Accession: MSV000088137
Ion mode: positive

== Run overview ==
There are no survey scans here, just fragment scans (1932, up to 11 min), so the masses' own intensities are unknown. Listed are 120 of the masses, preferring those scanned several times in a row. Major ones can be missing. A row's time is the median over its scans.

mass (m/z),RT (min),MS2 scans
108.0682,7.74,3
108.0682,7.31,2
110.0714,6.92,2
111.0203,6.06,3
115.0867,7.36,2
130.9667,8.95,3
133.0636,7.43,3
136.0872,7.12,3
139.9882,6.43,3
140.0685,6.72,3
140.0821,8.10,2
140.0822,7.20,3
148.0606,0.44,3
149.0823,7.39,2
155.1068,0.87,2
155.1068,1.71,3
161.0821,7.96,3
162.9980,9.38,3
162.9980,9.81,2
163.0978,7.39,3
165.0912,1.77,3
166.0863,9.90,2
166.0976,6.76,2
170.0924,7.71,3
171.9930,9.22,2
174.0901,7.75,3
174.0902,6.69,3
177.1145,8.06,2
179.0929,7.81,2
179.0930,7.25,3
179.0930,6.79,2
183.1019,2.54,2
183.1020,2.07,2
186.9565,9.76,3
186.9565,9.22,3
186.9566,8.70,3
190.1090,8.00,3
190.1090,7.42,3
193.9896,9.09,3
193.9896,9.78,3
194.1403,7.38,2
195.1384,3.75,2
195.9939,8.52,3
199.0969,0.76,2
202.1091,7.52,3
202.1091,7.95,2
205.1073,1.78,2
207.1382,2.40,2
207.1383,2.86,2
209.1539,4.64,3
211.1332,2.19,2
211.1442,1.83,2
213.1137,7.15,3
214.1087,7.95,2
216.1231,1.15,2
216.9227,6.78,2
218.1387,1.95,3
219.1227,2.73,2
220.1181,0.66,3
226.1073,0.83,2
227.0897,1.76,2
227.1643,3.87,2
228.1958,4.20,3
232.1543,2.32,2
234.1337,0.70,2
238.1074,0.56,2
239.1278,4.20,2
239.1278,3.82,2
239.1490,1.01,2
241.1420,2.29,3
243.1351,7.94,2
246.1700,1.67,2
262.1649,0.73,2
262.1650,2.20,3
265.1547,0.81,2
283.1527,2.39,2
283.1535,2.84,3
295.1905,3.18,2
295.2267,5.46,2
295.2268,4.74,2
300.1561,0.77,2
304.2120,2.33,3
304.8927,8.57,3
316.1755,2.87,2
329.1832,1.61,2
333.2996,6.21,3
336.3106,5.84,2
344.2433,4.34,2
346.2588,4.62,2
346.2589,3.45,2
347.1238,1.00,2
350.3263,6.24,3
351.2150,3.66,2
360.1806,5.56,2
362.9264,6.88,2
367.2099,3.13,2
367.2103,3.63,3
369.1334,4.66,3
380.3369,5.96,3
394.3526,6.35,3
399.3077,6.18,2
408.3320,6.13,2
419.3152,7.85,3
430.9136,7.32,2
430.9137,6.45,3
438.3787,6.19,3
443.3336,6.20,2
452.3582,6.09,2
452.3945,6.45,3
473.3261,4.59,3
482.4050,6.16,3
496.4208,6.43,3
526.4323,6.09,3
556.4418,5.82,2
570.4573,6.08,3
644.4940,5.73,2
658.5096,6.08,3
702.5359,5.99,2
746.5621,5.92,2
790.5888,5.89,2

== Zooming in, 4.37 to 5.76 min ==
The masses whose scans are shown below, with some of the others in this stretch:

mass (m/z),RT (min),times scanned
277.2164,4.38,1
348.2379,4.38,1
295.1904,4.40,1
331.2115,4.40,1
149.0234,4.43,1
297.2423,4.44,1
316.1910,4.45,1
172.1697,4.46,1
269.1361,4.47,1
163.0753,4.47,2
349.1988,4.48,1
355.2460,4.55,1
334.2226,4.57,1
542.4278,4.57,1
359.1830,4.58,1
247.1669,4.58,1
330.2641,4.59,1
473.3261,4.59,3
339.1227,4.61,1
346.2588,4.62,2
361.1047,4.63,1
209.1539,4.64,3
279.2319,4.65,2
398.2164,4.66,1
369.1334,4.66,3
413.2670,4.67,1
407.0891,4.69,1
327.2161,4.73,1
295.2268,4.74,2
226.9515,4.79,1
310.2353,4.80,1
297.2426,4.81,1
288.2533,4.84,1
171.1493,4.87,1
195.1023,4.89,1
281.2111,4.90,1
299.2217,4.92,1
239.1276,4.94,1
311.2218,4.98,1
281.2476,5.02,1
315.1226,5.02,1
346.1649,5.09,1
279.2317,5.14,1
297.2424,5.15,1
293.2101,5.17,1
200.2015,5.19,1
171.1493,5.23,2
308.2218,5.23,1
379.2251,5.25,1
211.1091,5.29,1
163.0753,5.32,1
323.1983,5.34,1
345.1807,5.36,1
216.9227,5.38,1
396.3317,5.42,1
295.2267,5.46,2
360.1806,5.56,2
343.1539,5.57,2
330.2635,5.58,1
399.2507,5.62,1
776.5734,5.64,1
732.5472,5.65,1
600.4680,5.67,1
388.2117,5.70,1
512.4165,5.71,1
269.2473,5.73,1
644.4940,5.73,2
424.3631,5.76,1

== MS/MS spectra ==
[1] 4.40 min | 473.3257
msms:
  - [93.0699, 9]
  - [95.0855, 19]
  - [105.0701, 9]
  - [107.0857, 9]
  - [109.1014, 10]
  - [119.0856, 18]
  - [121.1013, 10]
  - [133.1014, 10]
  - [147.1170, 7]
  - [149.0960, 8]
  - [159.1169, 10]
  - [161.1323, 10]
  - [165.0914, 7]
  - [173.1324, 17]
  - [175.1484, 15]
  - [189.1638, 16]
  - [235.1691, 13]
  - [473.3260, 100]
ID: Ion C29H45O5+, likely [M+H]+ of C29H44O5; structure open. (p = 0.77).
Peak assignments:
93.0699: C7H9+
95.0855: C7H11+
105.0701: C8H9+
107.0857: C8H11+
109.1014: C8H13+
119.0856: C9H11+
121.1013: C9H13+
133.1014: C10H13+
147.1170: C11H15+
149.0960: C10H13O+
159.1169: C12H15+
161.1323: C12H17+
165.0914: C10H13O2+
173.1324: C13H17+
175.1484: C13H19+
189.1638: C14H21+
235.1691: C15H23O2+
473.3260: C29H45O5+ (precursor)

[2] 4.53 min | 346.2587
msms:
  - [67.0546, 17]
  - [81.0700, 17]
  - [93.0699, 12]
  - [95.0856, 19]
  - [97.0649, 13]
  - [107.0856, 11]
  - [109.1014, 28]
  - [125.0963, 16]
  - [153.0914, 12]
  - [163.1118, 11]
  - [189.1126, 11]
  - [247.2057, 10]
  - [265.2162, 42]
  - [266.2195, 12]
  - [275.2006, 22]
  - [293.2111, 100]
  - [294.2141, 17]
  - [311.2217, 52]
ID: Ion C18H36NO5+, likely [M+NH4]+ of C18H32O5; structure open. (p = 0.96). Class: Fatty Acyls.
Peak assignments:
67.0546: C5H7+
81.0700: C6H9+
93.0699: C7H9+
95.0856: C7H11+
97.0649: C6H9O+
107.0856: C8H11+
109.1014: C8H13+
125.0963: C8H13O+
153.0914: C9H13O2+
163.1118: C11H15O+
189.1126: C9H17O4+
247.2057: C17H27O+
265.2162: C17H29O2+
275.2006: C18H27O2+
293.2111: C18H29O3+ (2 H2O + NH3 lost)
311.2217: C18H31O4+ (H2O + NH3 lost)

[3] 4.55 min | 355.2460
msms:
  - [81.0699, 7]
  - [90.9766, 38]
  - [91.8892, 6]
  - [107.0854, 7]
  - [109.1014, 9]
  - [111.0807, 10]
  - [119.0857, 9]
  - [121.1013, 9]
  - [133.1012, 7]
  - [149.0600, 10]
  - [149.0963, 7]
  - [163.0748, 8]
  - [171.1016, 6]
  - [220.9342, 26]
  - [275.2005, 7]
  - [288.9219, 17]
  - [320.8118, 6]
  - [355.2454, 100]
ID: By mass alone: 149.0963 C10H13O+, 133.1012 C10H13+, 121.1013 C9H13+, 119.0857 C9H11+, 111.0807 C7H11O+, 109.1014 C8H13+, 107.0854 C8H11+, 81.0699 C6H9+.

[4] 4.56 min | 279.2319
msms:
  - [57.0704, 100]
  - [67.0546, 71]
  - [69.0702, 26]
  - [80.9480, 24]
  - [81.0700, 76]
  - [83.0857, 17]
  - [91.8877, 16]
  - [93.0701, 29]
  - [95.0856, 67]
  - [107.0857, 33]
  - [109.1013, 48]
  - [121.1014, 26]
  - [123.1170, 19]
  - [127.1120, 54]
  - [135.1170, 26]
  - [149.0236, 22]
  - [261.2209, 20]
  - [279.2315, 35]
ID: Ion formula C18H31O2+; adduct and structure open. (p = 1.00).
Peak assignments:
57.0704: C4H9+
67.0546: C5H7+
69.0702: C5H9+
81.0700: C6H9+
83.0857: C6H11+
93.0701: C7H9+
95.0856: C7H11+
107.0857: C8H11+
109.1013: C8H13+
121.1014: C9H13+
123.1170: C9H15+
127.1120: C8H15O+
135.1170: C10H15+
261.2209: C18H29O+ (H2O lost)
279.2315: C18H31O2+ (precursor)

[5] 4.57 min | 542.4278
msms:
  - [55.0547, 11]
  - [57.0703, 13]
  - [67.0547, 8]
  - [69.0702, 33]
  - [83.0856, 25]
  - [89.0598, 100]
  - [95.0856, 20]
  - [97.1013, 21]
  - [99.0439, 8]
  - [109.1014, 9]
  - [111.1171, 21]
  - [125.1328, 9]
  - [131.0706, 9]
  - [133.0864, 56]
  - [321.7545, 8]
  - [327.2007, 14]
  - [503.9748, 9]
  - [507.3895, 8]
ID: Ion C27H60NO9+, likely [M+NH4]+ of C27H56O9; structure open. (p = 0.93).
Peak assignments:
55.0547: C4H7+
57.0703: C4H9+
67.0547: C5H7+
69.0702: C5H9+
83.0856: C6H11+
89.0598: C4H9O2+
95.0856: C7H11+
97.1013: C7H13+
99.0439: C5H7O2+
109.1014: C8H13+
111.1171: C8H15+
125.1328: C9H17+
131.0706: C6H11O3+
133.0864: C6H13O3+
327.2007: C14H31O8+
507.3895: C27H55O8+ (H2O + NH3 lost)
Ranked candidates for C27H56O9 [M+NH4]+:
9% CCCCCCCCCCCC(O)COCCOCCOCCOCCOCCOCCOCCO (in silico)
5% CCCCCCCCCCCCOCOCCOCCOCCOCCOCCOCCOCCO
86% something else

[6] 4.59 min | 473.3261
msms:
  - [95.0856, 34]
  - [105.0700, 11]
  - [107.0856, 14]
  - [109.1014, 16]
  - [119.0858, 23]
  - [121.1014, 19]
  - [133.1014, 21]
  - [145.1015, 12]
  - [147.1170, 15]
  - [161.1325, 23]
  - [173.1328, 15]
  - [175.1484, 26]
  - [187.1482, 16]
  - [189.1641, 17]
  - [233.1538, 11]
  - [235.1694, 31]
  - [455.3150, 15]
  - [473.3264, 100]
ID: Ion formula C29H45O5+; adduct and structure open. (p = 0.98).
Peak assignments:
95.0856: C7H11+
105.0700: C8H9+
107.0856: C8H11+
109.1014: C8H13+
119.0858: C9H11+
121.1014: C9H13+
133.1014: C10H13+
145.1015: C11H13+
147.1170: C11H15+
161.1325: C12H17+
173.1328: C13H17+
175.1484: C13H19+
187.1482: C14H19+
189.1641: C14H21+
233.1538: C15H21O2+
235.1694: C15H23O2+
455.3150: C29H43O4+ (H2O lost)
473.3264: C29H45O5+ (precursor)

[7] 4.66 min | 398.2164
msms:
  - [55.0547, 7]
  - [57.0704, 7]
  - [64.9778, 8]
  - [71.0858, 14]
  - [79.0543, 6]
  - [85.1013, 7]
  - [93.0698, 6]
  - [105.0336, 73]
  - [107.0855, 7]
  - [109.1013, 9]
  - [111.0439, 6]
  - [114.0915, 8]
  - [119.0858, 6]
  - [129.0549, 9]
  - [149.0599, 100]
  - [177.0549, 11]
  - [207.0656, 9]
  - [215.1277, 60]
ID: Ion C20H32NO7+, likely [M+NH4]+ of C20H28O7; structure open. (p = 0.89).
Peak assignments:
55.0547: C4H7+
57.0704: C4H9+
71.0858: C5H11+
79.0543: C6H7+
85.1013: C6H13+
93.0698: C7H9+
105.0336: C7H5O+
107.0855: C8H11+
109.1013: C8H13+
111.0439: C6H7O2+
119.0858: C9H11+
129.0549: C6H9O3+
149.0599: C9H9O2+
177.0549: C10H9O3+
207.0656: C11H11O4+
215.1277: C11H19O4+
Ranked candidates for C20H28O7 [M+NH4]+:
12% O=C(O)CCCCCCCC(=O)OCCOCCOC(=O)c1ccccc1 (in silico)
4% C#CCOCCOCCOCCOCCOCCOC(=O)c1ccccc1
84% something else

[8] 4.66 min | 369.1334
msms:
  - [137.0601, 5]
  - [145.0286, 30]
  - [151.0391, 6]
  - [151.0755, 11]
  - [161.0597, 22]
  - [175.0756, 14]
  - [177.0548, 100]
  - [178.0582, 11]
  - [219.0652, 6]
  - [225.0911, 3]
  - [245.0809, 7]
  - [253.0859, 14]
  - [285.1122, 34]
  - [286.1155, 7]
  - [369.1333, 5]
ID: curcumin, C21H20O6, [M+H]+, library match (level 2). SMILES COc1cc(C=CC(=O)CC(=O)C=Cc2ccc(O)c(OC)c2)ccc1O The isomer COc1cc(C=CC(=O)C=C(O)C=Cc2ccc(O)c(OC)c2)ccc1O fits about as well.
Peak assignments:
137.0601: C8H9O2+
145.0286: C9H5O2+
151.0391: C8H7O3+
151.0755: C9H11O2+
161.0597: C10H9O2+
175.0756: C11H11O2+
177.0548: C10H9O3+
219.0652: C12H11O4+
245.0809: C14H13O4+
253.0859: C16H13O3+
285.1122: C17H17O4+ (C4H4O2 lost)
369.1333: C21H21O6+ (precursor)

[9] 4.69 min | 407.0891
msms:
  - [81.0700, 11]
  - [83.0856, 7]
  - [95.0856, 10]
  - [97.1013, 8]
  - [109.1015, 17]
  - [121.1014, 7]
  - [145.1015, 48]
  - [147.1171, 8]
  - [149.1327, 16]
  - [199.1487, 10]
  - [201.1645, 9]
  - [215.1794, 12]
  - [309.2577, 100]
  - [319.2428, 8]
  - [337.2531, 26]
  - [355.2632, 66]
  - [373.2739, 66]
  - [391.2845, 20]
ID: Comes out with scan 8, and together they fit one molecule, C21H20O6, as [M+H]+ there and [M+K]+ here. Without that clue: By mass alone: 149.1327 C11H17+, 147.1171 C11H15+, 145.1015 C11H13+, 121.1014 C9H13+, 109.1015 C8H13+, 97.1013 C7H13+, 95.0856 C7H11+, 83.0856 C6H11+, 81.0700 C6H9+.

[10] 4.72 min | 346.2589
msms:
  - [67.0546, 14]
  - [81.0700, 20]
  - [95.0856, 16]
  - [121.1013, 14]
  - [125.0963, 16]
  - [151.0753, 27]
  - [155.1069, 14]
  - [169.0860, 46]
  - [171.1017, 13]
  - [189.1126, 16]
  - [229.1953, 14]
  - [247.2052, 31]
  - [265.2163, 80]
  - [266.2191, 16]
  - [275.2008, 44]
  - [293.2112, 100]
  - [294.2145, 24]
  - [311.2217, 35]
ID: Ion C18H36NO5+, likely [M+NH4]+ of C18H32O5; structure open. (p = 0.94).
Peak assignments:
67.0546: C5H7+
81.0700: C6H9+
95.0856: C7H11+
121.1013: C9H13+
125.0963: C8H13O+
151.0753: C9H11O2+
155.1069: C9H15O2+
169.0860: C9H13O3+
171.1017: C9H15O3+
189.1126: C9H17O4+
229.1953: C17H25+
247.2052: C17H27O+
265.2163: C17H29O2+
275.2008: C18H27O2+
293.2112: C18H29O3+ (2 H2O + NH3 lost)
311.2217: C18H31O4+ (H2O + NH3 lost)

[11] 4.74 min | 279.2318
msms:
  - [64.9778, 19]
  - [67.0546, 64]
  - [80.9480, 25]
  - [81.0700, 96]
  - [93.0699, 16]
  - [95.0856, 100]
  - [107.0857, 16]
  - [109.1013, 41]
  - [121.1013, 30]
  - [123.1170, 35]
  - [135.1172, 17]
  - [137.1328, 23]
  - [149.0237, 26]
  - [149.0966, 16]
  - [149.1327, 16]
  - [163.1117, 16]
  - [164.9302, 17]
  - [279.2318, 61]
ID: Ion formula C18H31O2+; adduct and structure open. (p = 1.00).
Peak assignments:
67.0546: C5H7+
81.0700: C6H9+
93.0699: C7H9+
95.0856: C7H11+
107.0857: C8H11+
109.1013: C8H13+
121.1013: C9H13+
123.1170: C9H15+
135.1172: C10H15+
137.1328: C10H17+
149.0966: C10H13O+
149.1327: C11H17+
163.1117: C11H15O+
279.2318: C18H31O2+ (precursor)

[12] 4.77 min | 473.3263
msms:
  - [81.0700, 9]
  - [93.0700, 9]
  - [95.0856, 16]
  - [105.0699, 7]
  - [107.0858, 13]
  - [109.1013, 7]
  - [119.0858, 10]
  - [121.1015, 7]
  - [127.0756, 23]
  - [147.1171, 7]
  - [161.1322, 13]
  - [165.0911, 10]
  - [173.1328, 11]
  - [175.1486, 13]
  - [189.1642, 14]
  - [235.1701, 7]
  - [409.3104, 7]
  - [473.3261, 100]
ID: Ion formula C29H45O5+; adduct and structure open. (p = 1.00).
Peak assignments:
81.0700: C6H9+
93.0700: C7H9+
95.0856: C7H11+
105.0699: C8H9+
107.0858: C8H11+
109.1013: C8H13+
119.0858: C9H11+
121.1015: C9H13+
127.0756: C7H11O2+
147.1171: C11H15+
161.1322: C12H17+
165.0911: C10H13O2+
173.1328: C13H17+
175.1486: C13H19+
189.1642: C14H21+
235.1701: C15H23O2+
409.3104: C28H41O2+ (CH2O2 + H2O lost)
473.3261: C29H45O5+ (precursor)

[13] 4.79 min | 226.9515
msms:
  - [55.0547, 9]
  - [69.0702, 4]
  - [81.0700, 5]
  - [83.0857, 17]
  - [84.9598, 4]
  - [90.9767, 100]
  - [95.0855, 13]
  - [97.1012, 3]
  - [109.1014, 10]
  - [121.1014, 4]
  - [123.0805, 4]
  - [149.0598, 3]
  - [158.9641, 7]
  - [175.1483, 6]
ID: Reads as salt cluster ion. (p = 0.95)

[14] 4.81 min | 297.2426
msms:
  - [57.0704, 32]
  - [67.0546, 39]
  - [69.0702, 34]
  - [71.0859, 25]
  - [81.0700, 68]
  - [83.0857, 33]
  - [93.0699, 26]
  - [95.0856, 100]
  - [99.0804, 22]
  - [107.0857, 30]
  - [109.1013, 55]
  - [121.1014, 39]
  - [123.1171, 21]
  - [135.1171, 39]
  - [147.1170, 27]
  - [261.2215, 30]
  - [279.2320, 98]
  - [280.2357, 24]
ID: Ion formula C18H33O3+; adduct and structure open. (p = 1.00).
Peak assignments:
57.0704: C4H9+
67.0546: C5H7+
69.0702: C5H9+
71.0859: C5H11+
81.0700: C6H9+
83.0857: C6H11+
93.0699: C7H9+
95.0856: C7H11+
99.0804: C6H11O+
107.0857: C8H11+
109.1013: C8H13+
121.1014: C9H13+
123.1171: C9H15+
135.1171: C10H15+
147.1170: C11H15+
261.2215: C18H29O+ (2 H2O lost)
279.2320: C18H31O2+ (H2O lost)

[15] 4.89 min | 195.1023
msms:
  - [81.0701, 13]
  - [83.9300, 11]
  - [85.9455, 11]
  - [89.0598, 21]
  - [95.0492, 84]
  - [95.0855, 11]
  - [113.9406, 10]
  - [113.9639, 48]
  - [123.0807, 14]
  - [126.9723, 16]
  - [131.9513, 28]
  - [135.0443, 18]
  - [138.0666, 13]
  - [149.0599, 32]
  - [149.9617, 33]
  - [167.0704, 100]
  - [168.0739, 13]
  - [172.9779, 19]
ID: Ion C11H15O3+, likely [M+H]+ of C11H14O3; structure open. (p = 0.96).
Peak assignments:
81.0701: C6H9+
95.0492: C6H7O+
95.0855: C7H11+
123.0807: C8H11O+ (C3H4O2 lost)
135.0443: C8H7O2+ (C3H8O lost)
149.0599: C9H9O2+ (C2H6O lost)
167.0704: C9H11O3+ (C2H4 lost)
Ranked candidates for C11H14O3 [M+H]+:
46% Ethyl 4-ethoxybenzoate, CCOC(=O)c1ccc(OCC)cc1
54% something else

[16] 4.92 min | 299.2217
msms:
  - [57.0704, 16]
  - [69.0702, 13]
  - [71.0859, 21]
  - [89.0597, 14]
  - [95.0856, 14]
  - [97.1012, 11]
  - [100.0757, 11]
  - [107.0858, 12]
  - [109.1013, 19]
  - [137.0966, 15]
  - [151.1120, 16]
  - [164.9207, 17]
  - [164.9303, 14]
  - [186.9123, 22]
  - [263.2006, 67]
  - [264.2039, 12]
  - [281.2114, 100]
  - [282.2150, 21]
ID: Ion C17H31O4+, likely [M+H]+ of C17H30O4; structure open. (p = 0.95).
Peak assignments:
57.0704: C4H9+
69.0702: C5H9+
71.0859: C5H11+
95.0856: C7H11+
97.1012: C7H13+
107.0858: C8H11+
109.1013: C8H13+
137.0966: C9H13O+
151.1120: C10H15O+
263.2006: C17H27O2+ (2 H2O lost)
281.2114: C17H29O3+ (H2O lost)

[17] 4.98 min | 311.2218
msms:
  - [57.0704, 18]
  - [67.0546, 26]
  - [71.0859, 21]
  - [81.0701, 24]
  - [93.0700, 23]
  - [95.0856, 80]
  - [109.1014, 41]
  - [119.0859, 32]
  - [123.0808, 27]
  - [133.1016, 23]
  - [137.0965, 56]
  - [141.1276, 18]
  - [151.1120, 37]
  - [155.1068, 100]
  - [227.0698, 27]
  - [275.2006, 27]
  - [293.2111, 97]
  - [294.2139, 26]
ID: Ion formula C18H31O4+; adduct and structure open. (p = 1.00).
Peak assignments:
57.0704: C4H9+
67.0546: C5H7+
71.0859: C5H11+
81.0701: C6H9+
93.0700: C7H9+
95.0856: C7H11+
109.1014: C8H13+
119.0859: C9H11+
123.0808: C8H11O+
133.1016: C10H13+
137.0965: C9H13O+
141.1276: C9H17O+
151.1120: C10H15O+
155.1068: C9H15O2+
275.2006: C18H27O2+ (2 H2O lost)
293.2111: C18H29O3+ (H2O lost)

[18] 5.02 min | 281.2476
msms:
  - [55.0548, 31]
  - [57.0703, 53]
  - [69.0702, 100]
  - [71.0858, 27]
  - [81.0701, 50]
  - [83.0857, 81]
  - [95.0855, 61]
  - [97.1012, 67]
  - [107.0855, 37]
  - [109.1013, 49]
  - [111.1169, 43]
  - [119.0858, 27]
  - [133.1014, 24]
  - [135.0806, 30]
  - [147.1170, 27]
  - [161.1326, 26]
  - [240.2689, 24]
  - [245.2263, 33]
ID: Ion formula C18H33O2+; adduct and structure open. (p = 1.00).
Peak assignments:
55.0548: C4H7+
57.0703: C4H9+
69.0702: C5H9+
71.0858: C5H11+
81.0701: C6H9+
83.0857: C6H11+
95.0855: C7H11+
97.1012: C7H13+
107.0855: C8H11+
109.1013: C8H13+
111.1169: C8H15+
119.0858: C9H11+
133.1014: C10H13+
135.0806: C9H11O+
147.1170: C11H15+
245.2263: C18H29+ (2 H2O lost)

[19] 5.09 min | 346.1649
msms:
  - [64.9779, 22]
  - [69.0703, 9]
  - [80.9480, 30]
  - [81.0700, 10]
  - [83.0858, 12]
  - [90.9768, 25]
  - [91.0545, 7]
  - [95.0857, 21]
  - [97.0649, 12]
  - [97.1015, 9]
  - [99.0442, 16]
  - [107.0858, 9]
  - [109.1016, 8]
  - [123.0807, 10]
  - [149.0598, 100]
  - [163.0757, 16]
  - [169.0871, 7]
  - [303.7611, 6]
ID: Ion C19H24NO5+, likely [M+NH4]+ of C19H20O5; structure open. (p = 0.91).
Peak assignments:
69.0703: C5H9+
81.0700: C6H9+
83.0858: C6H11+
91.0545: C7H7+
95.0857: C7H11+
97.0649: C6H9O+
97.1015: C7H13+
99.0442: C5H7O2+
107.0858: C8H11+
109.1016: C8H13+
123.0807: C8H11O+
149.0598: C9H9O2+
163.0757: C10H11O2+
169.0871: C9H13O3+
Ranked candidates for C19H20O5 [M+NH4]+:
16% 3-(2-benzoyloxyethoxy)propyl benzoate, O=C(OCCCOCCOC(=O)c1ccccc1)c1ccccc1
8% 2-(2-benzoyloxypropoxy)ethyl benzoate, CC(COCCOC(=O)c1ccccc1)OC(=O)c1ccccc1
76% something else

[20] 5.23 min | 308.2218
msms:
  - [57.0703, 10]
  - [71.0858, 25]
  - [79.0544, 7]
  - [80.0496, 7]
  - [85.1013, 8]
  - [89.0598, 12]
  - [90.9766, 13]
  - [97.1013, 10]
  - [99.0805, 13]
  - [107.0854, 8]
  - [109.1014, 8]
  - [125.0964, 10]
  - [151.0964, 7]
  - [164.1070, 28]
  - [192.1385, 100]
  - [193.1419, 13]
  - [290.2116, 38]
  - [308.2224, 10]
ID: Ion formula C18H30NO3+; adduct and structure open. (p = 0.99).
Peak assignments:
57.0703: C4H9+
71.0858: C5H11+
79.0544: C6H7+
80.0496: C5H6N+
85.1013: C6H13+
97.1013: C7H13+
99.0805: C6H11O+
107.0854: C8H11+
109.1014: C8H13+
125.0964: C8H13O+
164.1070: C10H14NO+
192.1385: C12H18NO+
290.2116: C18H28NO2+ (H2O lost)
308.2224: C18H30NO3+ (precursor)

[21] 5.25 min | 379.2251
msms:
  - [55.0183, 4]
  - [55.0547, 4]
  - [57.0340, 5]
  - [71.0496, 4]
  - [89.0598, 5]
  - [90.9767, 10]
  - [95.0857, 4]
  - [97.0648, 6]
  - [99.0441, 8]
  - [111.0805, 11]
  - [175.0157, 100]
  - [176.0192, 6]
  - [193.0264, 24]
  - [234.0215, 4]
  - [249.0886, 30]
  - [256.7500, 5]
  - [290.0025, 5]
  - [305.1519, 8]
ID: By mass alone: 111.0805 C7H11O+, 99.0441 C5H7O2+, 97.0648 C6H9O+, 89.0598 C4H9O2+, 57.0340 C3H5O+. Ranked ion formulas (unconfirmed): C18H36O6P+ 0.23.

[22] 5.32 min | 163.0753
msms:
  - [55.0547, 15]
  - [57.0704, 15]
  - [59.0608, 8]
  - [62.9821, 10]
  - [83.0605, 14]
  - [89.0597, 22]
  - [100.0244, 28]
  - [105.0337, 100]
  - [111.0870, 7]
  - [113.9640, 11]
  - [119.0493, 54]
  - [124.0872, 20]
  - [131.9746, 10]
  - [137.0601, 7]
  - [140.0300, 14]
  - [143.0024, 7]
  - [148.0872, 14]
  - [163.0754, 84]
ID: Ion C10H11O2+, likely [M+H]+ of C10H10O2; structure open. (p = 0.90).
Peak assignments:
55.0547: C4H7+
105.0337: C7H5O+ (C3H6O lost)
119.0493: C8H7O+ (C2H4O lost)
137.0601: C8H9O2+ (C2H2 lost)
163.0754: C10H11O2+ (precursor)
Ranked candidates for C10H10O2 [M+H]+:
38% Allyl benzoate, C=CCOC(=O)c1ccccc1
17% Benzoylacetone, CC(=O)CC(=O)c1ccccc1
8% ethenyl 4-methylbenzoate, C=COC(=O)c1ccc(C)cc1
37% something else

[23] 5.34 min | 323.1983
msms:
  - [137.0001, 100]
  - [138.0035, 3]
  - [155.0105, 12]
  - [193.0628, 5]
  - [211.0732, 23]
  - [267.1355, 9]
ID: [M+H]+ of C15H31O5P, probably butyl 3-dibutoxyphosphorylpropanoate, CCCCOC(=O)CCP(=O)(OCCCC)OCCCC. (p = 0.73).
Peak assignments:
137.0001: C3H6O4P+
155.0105: C3H8O5P+
193.0628: C7H14O4P+
211.0732: C7H16O5P+
267.1355: C11H24O5P+ (C4H8 lost)
Ranked candidates for C15H31O5P [M+H]+:
73% butyl 3-dibutoxyphosphorylpropanoate, CCCCOC(=O)CCP(=O)(OCCCC)OCCCC
27% something else

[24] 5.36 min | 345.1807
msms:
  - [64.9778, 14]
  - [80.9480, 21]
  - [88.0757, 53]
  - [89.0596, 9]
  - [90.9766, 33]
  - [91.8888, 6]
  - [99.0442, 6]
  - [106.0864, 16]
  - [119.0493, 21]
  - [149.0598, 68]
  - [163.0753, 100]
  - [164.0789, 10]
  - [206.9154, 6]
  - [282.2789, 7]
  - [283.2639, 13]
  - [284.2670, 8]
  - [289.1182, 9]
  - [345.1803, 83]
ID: Comes out with scan 23, and the two masses fit one molecule, C15H31O5P, as [M+H]+ there and [M+Na]+ here. [M+Na]+ of C15H31O5P; best candidate, uncertain: butyl 3-dibutoxyphosphorylpropanoate, CCCCOC(=O)CCP(=O)(OCCCC)OCCCC. This ion alone may not settle the call. (p = 0.68).
Peak assignments:
89.0596: C4H9O2+
99.0442: C5H7O2+
119.0493: C8H7O+
149.0598: C9H9O2+
163.0753: C10H11O2+
289.1182: C11H23NaO5P+ (C4H8 lost)
345.1803: C15H31NaO5P+ (precursor)

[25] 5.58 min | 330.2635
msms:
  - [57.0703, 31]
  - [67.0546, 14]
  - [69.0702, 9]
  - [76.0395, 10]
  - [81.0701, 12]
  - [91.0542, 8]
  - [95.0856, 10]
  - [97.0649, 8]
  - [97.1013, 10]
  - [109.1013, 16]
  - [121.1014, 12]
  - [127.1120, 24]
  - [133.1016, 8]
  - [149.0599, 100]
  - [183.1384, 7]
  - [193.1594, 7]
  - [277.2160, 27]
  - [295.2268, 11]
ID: Ion formula C18H36NO4+; adduct and structure open. (p = 0.99).
Peak assignments:
57.0703: C4H9+
67.0546: C5H7+
69.0702: C5H9+
76.0395: C2H6NO2+
81.0701: C6H9+
91.0542: C7H7+
95.0856: C7H11+
97.0649: C6H9O+
97.1013: C7H13+
109.1013: C8H13+
121.1014: C9H13+
127.1120: C8H15O+
133.1016: C10H13+
149.0599: C9H9O2+
183.1384: C11H19O2+
277.2160: C18H29O2+ (2 H2O + NH3 lost)
295.2268: C18H31O3+ (H2O + NH3 lost)

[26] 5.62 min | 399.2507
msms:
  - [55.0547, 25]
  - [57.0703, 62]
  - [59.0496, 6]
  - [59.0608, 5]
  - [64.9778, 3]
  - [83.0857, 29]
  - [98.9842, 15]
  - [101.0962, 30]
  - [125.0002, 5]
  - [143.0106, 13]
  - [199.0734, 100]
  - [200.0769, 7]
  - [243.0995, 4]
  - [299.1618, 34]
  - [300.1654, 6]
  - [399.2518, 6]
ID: Best structure, with high confidence: Tri(butoxyethyl)phosphate, CCCCOCCOP(=O)(OCCOCCCC)OCCOCCCC (C18H39O7P, [M+H]+). (p = 0.95).
Peak assignments:
55.0547: C4H7+
57.0703: C4H9+
59.0496: C3H7O+
83.0857: C6H11+
98.9842: H4O4P+
101.0962: C6H13O+
125.0002: C2H6O4P+
143.0106: C2H8O5P+
199.0734: C6H16O5P+
299.1618: C12H28O6P+
399.2518: C18H40O7P+ (precursor)
Ranked candidates for C18H39O7P [M+H]+:
95% Tri(butoxyethyl)phosphate, CCCCOCCOP(=O)(OCCOCCCC)OCCOCCCC
5% something else

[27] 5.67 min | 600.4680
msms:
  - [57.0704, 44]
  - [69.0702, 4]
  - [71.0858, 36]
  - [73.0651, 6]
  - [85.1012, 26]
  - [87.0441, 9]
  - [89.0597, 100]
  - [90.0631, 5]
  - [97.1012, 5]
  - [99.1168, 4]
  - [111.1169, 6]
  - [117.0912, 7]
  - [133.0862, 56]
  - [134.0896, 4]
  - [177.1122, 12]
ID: [M+NH4]+ of Polidocanol (C30H62O10); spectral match. CCCCCCCCCCCCOCCOCCOCCOCCOCCOCCOCCOCCOCCO Chain, branch and double-bond positions are not determined.
Peak assignments:
57.0704: C4H9+
69.0702: C5H9+
71.0858: C5H11+
73.0651: C4H9O+
85.1012: C6H13+
87.0441: C4H7O2+
89.0597: C4H9O2+
97.1012: C7H13+
99.1168: C7H15+
111.1169: C8H15+
117.0912: C6H13O2+
133.0862: C6H13O3+
177.1122: C8H17O4+

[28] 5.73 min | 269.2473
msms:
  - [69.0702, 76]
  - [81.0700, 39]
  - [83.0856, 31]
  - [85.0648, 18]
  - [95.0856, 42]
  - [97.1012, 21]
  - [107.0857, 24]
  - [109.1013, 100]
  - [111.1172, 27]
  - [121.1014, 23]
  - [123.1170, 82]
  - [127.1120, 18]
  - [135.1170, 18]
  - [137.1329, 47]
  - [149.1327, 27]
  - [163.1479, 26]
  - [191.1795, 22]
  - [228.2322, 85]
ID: Ion C17H33O2+, likely [M+H]+ of C17H32O2; structure open. (p = 0.84).
Peak assignments:
69.0702: C5H9+
81.0700: C6H9+
83.0856: C6H11+
85.0648: C5H9O+
95.0856: C7H11+
97.1012: C7H13+
107.0857: C8H11+
109.1013: C8H13+
111.1172: C8H15+
121.1014: C9H13+
123.1170: C9H15+
127.1120: C8H15O+
135.1170: C10H15+
137.1329: C10H17+
191.1795: C14H23+
Ranked candidates for C17H32O2 [M+H]+:
16% CC(O)CC1C(C)(O)CCC2C(C)(C)CCCC21C
84% something else

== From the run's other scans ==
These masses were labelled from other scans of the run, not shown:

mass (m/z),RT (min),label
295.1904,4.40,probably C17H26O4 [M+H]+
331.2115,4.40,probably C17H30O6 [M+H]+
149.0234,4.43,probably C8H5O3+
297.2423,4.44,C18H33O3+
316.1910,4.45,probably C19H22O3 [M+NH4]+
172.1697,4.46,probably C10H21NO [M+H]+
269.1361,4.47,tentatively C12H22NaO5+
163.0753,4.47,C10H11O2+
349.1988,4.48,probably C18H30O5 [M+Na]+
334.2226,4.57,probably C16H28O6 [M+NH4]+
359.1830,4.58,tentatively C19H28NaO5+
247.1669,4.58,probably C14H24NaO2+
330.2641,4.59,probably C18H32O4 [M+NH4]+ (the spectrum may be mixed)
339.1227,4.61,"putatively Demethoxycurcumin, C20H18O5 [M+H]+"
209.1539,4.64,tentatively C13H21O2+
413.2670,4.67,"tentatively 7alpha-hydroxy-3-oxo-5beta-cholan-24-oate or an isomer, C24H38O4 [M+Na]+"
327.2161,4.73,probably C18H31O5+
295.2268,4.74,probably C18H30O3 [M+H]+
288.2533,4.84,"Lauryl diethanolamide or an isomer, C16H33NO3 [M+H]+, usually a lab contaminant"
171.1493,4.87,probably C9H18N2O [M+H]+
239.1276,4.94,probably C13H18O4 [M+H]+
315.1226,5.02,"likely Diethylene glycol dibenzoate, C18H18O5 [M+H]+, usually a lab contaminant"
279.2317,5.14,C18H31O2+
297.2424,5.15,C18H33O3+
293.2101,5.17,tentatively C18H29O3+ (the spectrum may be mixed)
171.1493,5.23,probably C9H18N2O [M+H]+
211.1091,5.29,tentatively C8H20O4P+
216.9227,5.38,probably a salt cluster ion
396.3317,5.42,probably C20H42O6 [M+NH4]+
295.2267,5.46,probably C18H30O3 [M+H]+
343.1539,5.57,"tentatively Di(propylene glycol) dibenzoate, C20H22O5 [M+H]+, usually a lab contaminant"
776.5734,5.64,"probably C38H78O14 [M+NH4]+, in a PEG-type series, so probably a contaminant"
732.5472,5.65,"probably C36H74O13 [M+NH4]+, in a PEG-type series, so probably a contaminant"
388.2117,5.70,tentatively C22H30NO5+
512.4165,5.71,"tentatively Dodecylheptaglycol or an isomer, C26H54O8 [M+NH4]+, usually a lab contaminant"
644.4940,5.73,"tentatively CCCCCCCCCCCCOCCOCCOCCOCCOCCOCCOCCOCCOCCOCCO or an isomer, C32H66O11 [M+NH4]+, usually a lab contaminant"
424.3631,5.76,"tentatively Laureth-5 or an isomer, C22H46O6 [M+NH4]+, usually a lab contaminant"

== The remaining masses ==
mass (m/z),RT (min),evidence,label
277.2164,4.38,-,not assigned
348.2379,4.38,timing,probably [M+NH4]+ of the molecule that gives 331.2115 (C17H30O6)
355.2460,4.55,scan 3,not assigned
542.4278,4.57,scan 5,probably C27H56O9 [M+NH4]+
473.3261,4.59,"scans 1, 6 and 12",probably C29H44O5 [M+H]+
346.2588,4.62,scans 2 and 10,probably C18H32O5 [M+NH4]+
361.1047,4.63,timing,probably [M+Na]+ of the molecule that gives 339.1227 (putatively Demethoxycurcumin)
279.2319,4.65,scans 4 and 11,C18H31O2+
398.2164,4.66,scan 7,probably C20H28O7 [M+NH4]+
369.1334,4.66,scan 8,"putatively curcumin or an isomer, C21H20O6 [M+H]+"
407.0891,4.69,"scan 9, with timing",probably [M+K]+ of the molecule that gives 369.1334 (putatively curcumin or an isomer)
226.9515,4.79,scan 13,probably a salt cluster ion
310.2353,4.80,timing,"probably [M+Na]+ of the molecule that gives 288.2533 (Lauryl diethanolamide or an isomer), usually a lab contaminant"
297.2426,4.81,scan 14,C18H33O3+
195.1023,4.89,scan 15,probably C11H14O3 [M+H]+
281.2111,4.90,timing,probably [M+H-H2O]+ of the molecule that gives 299.2217 (C17H30O4)
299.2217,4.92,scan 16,probably C17H30O4 [M+H]+
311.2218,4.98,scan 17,C18H31O4+
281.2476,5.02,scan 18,C18H33O2+
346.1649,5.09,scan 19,probably C19H20O5 [M+NH4]+
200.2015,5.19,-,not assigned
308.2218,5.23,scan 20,C18H30NO3+
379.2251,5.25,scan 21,not assigned
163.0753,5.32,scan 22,probably C10H10O2 [M+H]+
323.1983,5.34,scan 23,"likely butyl 3-dibutoxyphosphorylpropanoate, C15H31O5P [M+H]+, usually a lab contaminant"
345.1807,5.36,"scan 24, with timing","probably [M+Na]+ of the molecule that gives 323.1983 (likely butyl 3-dibutoxyphosphorylpropanoate), usually a lab contaminant"
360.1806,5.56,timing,"probably [M+NH4]+ of the molecule that gives 343.1539 (tentatively Di(propylene glycol) dibenzoate), usually a lab contaminant"
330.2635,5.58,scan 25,C18H36NO4+
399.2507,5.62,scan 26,"Tri(butoxyethyl)phosphate, C18H39O7P [M+H]+, usually a lab contaminant"
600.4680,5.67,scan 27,"putatively Polidocanol or an isomer, C30H62O10 [M+NH4]+, usually a lab contaminant"
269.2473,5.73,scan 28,probably C17H32O2 [M+H]+

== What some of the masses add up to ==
- At 4.40 min, 2 masses probably come from one molecule, C17H30O6: 331.2115 [M+H]+ and 348.2379 [M+NH4]+.
- At 4.61 min, 2 masses probably come from one molecule, putatively Demethoxycurcumin (C20H18O5): 339.1227 [M+H]+ and 361.1047 [M+Na]+.
- At 4.66 min, 2 masses probably come from one molecule, putatively curcumin or an isomer (C21H20O6): 369.1334 [M+H]+ and 407.0891 [M+K]+.
- At 4.84 min, 2 masses probably come from one molecule, Lauryl diethanolamide or an isomer (C16H33NO3), usually a lab contaminant: 288.2533 [M+H]+ and 310.2353 [M+Na]+.
- At 4.92 min, 2 masses probably come from one molecule, C17H30O4: 299.2217 [M+H]+ and 281.2111 [M+H-H2O]+.
- At 5.34 min, 2 masses probably come from one molecule, likely butyl 3-dibutoxyphosphorylpropanoate (C15H31O5P), usually a lab contaminant: 323.1983 [M+H]+ and 345.1807 [M+Na]+.
- At 5.57 min, 2 masses probably come from one molecule, tentatively Di(propylene glycol) dibenzoate (C20H22O5), usually a lab contaminant: 343.1539 [M+H]+ and 360.1806 [M+NH4]+.